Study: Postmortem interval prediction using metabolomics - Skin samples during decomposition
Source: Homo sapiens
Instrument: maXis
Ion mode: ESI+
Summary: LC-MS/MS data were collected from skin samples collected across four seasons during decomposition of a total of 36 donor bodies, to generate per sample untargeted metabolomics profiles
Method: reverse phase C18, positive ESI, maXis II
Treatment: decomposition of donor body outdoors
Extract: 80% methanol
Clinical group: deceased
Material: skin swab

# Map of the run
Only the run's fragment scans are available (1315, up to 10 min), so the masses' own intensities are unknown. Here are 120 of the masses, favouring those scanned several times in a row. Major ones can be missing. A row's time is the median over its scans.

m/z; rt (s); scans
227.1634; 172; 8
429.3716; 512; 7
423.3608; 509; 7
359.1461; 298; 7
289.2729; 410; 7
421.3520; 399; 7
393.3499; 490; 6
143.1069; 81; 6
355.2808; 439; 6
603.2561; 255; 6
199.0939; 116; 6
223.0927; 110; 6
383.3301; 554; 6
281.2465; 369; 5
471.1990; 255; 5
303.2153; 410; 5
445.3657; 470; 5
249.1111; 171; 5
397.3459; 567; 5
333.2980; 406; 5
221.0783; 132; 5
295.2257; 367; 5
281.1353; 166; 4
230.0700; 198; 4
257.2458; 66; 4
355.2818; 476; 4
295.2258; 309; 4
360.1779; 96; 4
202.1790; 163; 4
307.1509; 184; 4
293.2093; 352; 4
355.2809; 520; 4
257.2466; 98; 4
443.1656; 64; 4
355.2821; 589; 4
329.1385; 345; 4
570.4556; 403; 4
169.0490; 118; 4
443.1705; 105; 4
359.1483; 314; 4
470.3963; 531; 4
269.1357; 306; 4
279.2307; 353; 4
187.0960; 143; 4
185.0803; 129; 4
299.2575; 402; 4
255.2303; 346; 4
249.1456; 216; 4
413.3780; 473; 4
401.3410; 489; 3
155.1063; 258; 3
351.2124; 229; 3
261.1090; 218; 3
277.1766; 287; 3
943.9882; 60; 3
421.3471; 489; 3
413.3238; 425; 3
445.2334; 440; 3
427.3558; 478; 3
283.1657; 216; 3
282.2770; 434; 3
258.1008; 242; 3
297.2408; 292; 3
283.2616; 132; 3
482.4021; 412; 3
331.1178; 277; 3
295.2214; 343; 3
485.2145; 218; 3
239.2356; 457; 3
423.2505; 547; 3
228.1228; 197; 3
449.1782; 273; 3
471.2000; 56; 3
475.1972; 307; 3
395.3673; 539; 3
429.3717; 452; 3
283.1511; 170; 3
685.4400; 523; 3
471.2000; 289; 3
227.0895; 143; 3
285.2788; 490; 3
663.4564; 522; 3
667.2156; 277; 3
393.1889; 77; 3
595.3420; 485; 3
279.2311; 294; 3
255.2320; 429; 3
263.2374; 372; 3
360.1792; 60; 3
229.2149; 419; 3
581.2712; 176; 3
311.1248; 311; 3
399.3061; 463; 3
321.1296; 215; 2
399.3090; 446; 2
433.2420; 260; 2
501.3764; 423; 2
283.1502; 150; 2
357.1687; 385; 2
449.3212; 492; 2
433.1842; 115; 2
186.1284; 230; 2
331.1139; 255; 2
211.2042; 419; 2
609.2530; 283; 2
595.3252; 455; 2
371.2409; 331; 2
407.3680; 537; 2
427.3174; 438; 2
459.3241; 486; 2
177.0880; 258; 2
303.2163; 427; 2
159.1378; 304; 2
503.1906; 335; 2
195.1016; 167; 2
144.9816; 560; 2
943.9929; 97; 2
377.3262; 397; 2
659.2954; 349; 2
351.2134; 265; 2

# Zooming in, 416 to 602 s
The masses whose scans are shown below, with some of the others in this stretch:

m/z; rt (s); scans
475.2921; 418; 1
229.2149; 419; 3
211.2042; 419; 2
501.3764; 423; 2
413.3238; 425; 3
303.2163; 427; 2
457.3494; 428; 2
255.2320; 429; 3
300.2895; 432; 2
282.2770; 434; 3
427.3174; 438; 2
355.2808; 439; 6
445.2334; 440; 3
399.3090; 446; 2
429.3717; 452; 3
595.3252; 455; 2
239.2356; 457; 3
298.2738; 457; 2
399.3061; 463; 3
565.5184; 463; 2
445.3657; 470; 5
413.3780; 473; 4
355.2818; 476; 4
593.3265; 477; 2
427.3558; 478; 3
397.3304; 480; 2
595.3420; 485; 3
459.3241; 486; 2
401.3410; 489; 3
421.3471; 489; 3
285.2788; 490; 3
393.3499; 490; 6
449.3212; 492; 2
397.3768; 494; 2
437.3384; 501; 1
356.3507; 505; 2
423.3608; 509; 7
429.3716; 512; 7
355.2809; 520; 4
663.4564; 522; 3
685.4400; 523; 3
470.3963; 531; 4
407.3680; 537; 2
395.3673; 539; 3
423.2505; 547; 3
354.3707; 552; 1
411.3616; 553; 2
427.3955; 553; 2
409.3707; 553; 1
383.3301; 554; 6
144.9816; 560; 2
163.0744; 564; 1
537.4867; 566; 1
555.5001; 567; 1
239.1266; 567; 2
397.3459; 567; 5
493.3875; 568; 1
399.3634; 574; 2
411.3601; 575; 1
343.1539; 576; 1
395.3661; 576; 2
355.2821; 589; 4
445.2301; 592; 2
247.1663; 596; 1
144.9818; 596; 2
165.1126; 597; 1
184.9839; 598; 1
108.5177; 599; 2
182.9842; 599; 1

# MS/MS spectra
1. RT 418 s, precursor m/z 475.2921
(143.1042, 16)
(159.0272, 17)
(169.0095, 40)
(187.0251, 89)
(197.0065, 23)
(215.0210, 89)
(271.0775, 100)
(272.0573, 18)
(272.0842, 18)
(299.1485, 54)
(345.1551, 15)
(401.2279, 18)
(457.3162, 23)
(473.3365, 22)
Ion formula C24H43O9+; adduct and structure open. A better scan would help confirm this.

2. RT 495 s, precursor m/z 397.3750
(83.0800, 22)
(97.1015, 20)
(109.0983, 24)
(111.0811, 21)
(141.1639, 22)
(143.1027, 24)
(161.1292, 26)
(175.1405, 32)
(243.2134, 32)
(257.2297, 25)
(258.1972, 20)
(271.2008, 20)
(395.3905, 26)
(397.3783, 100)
Small ions: 141.1639 C10H21+, 97.1015 C7H13+. No formula scored well. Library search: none.

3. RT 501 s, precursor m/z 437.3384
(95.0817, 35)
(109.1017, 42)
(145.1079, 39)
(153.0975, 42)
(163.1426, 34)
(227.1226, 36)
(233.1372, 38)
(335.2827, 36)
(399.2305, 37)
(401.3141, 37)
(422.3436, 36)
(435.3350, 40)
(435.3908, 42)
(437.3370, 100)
Ion formula probably C28H46NaO2+. Another ion of the same compound would help confirm this. Some main peaks are unassigned, so the spectrum may be mixed.

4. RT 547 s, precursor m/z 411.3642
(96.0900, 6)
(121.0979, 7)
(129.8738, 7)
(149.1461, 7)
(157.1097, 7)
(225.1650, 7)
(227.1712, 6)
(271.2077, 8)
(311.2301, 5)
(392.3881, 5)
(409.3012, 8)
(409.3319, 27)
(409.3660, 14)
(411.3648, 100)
Ion formula probably C29H47O+. A better scan would help confirm this.

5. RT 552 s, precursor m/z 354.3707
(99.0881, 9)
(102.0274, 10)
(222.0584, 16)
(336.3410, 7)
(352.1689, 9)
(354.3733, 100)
Ion formula probably C23H48NO+. A better scan would help confirm this.

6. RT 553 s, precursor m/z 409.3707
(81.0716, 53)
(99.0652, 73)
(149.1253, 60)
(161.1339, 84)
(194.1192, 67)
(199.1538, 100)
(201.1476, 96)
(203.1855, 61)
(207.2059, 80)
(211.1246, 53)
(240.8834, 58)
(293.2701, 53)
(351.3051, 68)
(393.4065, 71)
Small ions: 99.0652 C3H7N4+, 81.0716 C6H9+. No formula scored well. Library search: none.

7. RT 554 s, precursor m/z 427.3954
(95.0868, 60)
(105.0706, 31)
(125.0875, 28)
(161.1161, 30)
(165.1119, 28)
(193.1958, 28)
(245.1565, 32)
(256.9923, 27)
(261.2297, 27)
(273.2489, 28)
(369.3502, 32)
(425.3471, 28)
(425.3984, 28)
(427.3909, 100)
Ion formula probably C30H51O+. A better scan would help confirm this. Some main peaks are unassigned, so the spectrum may be mixed.

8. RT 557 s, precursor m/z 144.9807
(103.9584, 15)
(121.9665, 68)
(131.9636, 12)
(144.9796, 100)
Reads as inorganic or metal-containing ion. Estimated probability 0.80.

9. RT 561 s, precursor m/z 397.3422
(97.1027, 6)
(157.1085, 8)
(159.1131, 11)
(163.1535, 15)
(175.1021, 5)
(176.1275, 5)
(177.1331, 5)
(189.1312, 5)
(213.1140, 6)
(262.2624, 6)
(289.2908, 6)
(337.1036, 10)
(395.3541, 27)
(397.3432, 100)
Ion formula probably C28H45O+. A better scan would help confirm this.

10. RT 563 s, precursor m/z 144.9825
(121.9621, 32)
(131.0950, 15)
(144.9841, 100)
Ion formula C5H2N2NaS+; adduct and structure open. A better scan would help confirm this.

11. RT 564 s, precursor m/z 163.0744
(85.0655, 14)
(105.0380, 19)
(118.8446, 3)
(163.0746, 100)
Ion formula probably C10H11O2+.

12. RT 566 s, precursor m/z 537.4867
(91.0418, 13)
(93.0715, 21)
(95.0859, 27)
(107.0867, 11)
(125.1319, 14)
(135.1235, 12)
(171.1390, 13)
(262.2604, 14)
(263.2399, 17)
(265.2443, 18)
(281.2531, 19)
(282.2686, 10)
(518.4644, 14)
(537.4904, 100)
Ion formula probably C34H65O4+. Another ion of the same compound would help confirm this.

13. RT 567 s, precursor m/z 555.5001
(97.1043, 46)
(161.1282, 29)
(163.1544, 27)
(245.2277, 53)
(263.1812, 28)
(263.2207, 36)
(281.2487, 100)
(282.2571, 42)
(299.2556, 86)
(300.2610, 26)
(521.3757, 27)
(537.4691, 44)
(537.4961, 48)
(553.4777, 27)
Ion formula probably C34H67O5+. Some main peaks are unassigned, so the spectrum may be mixed.

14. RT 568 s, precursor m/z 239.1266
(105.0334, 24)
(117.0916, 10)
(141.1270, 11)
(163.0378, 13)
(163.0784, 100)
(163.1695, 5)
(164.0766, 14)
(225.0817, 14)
Ion formula probably C13H19O4+. A better scan would help confirm this. Some main peaks are unassigned, so the spectrum may be mixed.

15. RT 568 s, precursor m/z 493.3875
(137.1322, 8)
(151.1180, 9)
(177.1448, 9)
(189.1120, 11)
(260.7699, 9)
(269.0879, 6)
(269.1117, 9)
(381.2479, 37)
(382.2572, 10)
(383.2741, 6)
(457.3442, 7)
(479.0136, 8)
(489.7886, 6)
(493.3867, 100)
Ion formula probably C28H54NaO5+. A better scan would help confirm this.

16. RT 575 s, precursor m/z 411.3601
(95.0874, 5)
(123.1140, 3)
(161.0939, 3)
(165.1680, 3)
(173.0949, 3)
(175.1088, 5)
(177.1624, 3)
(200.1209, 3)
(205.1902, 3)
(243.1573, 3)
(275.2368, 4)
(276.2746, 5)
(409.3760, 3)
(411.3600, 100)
Ion formula probably C29H47O+. A better scan would help confirm this.

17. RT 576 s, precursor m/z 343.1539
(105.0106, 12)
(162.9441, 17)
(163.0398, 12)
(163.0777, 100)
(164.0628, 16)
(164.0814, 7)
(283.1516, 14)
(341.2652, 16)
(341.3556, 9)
Ion formula C20H23O5+; adduct and structure open. A better scan would help confirm this. Some main peaks are unassigned, so the spectrum may be mixed.

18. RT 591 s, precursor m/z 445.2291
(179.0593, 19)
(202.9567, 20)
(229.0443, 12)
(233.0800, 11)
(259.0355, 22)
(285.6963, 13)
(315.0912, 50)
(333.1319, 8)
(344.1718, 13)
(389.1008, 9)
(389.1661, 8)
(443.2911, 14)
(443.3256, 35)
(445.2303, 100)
Ion formula probably C20H39NaO7P+. A better scan would help confirm this.

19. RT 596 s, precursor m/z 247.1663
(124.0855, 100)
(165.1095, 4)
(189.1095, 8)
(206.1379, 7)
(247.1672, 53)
Ion formula probably C12H19N6+. Estimated probability 0.74.
Peak formulas, by exact mass: 124.0855 C6H10N3+ loss of C6H9N3; 206.1379 C10H16N5+ loss of C2H3N; 247.1672 precursor

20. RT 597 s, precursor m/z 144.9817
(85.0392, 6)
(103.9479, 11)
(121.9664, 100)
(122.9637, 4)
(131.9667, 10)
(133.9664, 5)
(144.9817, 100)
Reads as inorganic or metal-containing ion. Estimated probability 0.80.

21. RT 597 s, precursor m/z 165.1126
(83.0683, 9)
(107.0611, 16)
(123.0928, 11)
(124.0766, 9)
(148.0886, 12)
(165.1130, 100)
Ion formula probably C8H13N4+. Estimated probability 0.52.
Ranked candidates for C8H12N4 [M+H]+: 5,6,7,8-tetrahydroquinazoline-2,4-diamine, Nc1nc(N)c2c(n1)CCCC2 (0.15); 2-methyl-5,6,7,8-tetrahydropyrido[2,3-d]pyrimidin-5-amine, Cc1ncc2c(n1)NCCC2N (0.03); (4,4,6-trimethyl-5H-pyrimidin-2-yl)cyanamide, CC1=NC(NC#N)=NC(C)(C)C1 (0.03); something else (0.79)
Peak formulas, by exact mass: 107.0611 C6H7N2+ loss of C2H6N2; 123.0928 C7H11N2+ loss of CH2N2; 148.0886 C8H10N3+ loss of NH3; 165.1130 precursor

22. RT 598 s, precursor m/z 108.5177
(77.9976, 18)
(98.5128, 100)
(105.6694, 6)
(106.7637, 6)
Reads as inorganic or metal-containing ion. A better scan would help confirm this. Estimated probability 0.74.

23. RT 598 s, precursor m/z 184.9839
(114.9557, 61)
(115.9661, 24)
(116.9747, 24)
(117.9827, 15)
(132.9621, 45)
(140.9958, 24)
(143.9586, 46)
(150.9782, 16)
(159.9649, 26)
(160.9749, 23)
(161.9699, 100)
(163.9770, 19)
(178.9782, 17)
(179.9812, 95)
Reads as inorganic or metal-containing ion. A better scan would help confirm this. Estimated probability 0.78.

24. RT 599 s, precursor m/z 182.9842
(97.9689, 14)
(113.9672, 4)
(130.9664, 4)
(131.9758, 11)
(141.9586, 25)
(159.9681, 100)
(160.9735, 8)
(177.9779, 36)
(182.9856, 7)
Reads as inorganic or metal-containing ion. Estimated probability 0.80.

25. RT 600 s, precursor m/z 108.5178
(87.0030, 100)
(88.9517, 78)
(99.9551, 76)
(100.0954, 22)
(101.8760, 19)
Reads as inorganic or metal-containing ion. A better scan would help confirm this. Estimated probability 0.78.

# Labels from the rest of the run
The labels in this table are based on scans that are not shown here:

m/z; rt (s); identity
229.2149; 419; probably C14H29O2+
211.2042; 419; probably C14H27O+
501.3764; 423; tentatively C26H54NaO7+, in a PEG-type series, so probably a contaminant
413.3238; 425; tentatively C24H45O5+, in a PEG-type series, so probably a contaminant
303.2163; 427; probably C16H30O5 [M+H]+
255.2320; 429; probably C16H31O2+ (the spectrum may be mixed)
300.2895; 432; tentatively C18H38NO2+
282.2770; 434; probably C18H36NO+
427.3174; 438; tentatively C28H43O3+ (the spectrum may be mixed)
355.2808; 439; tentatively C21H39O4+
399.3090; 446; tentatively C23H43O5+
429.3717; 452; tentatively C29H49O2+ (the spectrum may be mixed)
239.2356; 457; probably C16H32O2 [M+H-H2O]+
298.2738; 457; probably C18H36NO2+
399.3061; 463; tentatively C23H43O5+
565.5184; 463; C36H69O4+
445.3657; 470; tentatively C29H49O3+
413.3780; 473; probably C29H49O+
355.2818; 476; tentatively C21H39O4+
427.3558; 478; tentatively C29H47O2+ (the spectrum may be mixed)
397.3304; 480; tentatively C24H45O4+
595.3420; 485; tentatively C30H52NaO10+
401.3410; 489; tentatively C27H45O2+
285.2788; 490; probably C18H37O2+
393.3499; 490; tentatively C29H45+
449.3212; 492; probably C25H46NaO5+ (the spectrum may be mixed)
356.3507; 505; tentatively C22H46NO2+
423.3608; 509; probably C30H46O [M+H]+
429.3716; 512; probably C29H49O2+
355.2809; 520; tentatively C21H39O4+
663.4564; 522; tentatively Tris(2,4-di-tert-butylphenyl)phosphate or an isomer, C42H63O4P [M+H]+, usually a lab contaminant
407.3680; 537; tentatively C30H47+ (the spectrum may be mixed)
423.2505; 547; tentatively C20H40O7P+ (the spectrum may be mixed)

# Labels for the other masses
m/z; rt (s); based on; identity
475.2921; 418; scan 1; probably C24H43O9+
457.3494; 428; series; probably an ethoxylated polymer, in a series 44.026 Da apart in neutral mass
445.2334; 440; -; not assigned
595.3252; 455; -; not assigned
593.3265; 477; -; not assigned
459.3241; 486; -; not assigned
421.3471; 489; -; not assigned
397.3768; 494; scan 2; not assigned
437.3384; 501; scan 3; tentatively C28H46NaO2+ (the spectrum may be mixed)
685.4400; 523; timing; probably [M+Na]+ of the molecule that gives 663.4564 (tentatively Tris(2,4-di-tert-butylphenyl)phosphate or an isomer), usually a lab contaminant
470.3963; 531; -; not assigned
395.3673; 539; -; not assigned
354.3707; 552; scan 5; tentatively C23H48NO+
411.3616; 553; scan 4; tentatively C29H47O+
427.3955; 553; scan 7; tentatively C30H51O+ (the spectrum may be mixed)
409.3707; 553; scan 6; not assigned
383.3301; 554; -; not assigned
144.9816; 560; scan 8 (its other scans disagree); probably an inorganic or metal-containing ion
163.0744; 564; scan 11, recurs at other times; tentatively C10H11O2+ (perhaps background, or a peak's tail)
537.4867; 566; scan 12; tentatively C34H65O4+
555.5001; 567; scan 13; tentatively C34H67O5+ (the spectrum may be mixed)
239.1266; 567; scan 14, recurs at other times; tentatively C13H19O4+ (the spectrum may be mixed) (perhaps background, or a peak's tail)
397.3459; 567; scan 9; tentatively C28H45O+
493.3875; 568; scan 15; tentatively C28H54NaO5+
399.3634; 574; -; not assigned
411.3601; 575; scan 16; tentatively C29H47O+
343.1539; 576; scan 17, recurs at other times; probably C20H23O5+ (the spectrum may be mixed) (perhaps background, or a peak's tail)
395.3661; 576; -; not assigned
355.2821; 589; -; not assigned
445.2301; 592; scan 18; tentatively C20H39NaO7P+
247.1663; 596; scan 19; tentatively C12H19N6+
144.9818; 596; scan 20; probably an inorganic or metal-containing ion
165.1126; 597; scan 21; tentatively C8H13N4+
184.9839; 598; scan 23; probably an inorganic or metal-containing ion
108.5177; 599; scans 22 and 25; probably an inorganic or metal-containing ion
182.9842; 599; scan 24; probably an inorganic or metal-containing ion

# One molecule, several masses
- At 522 s, 2 masses probably come from one molecule, tentatively Tris(2,4-di-tert-butylphenyl)phosphate or an isomer (C42H63O4P), usually a lab contaminant: 663.4564 [M+H]+ and 685.4400 [M+Na]+.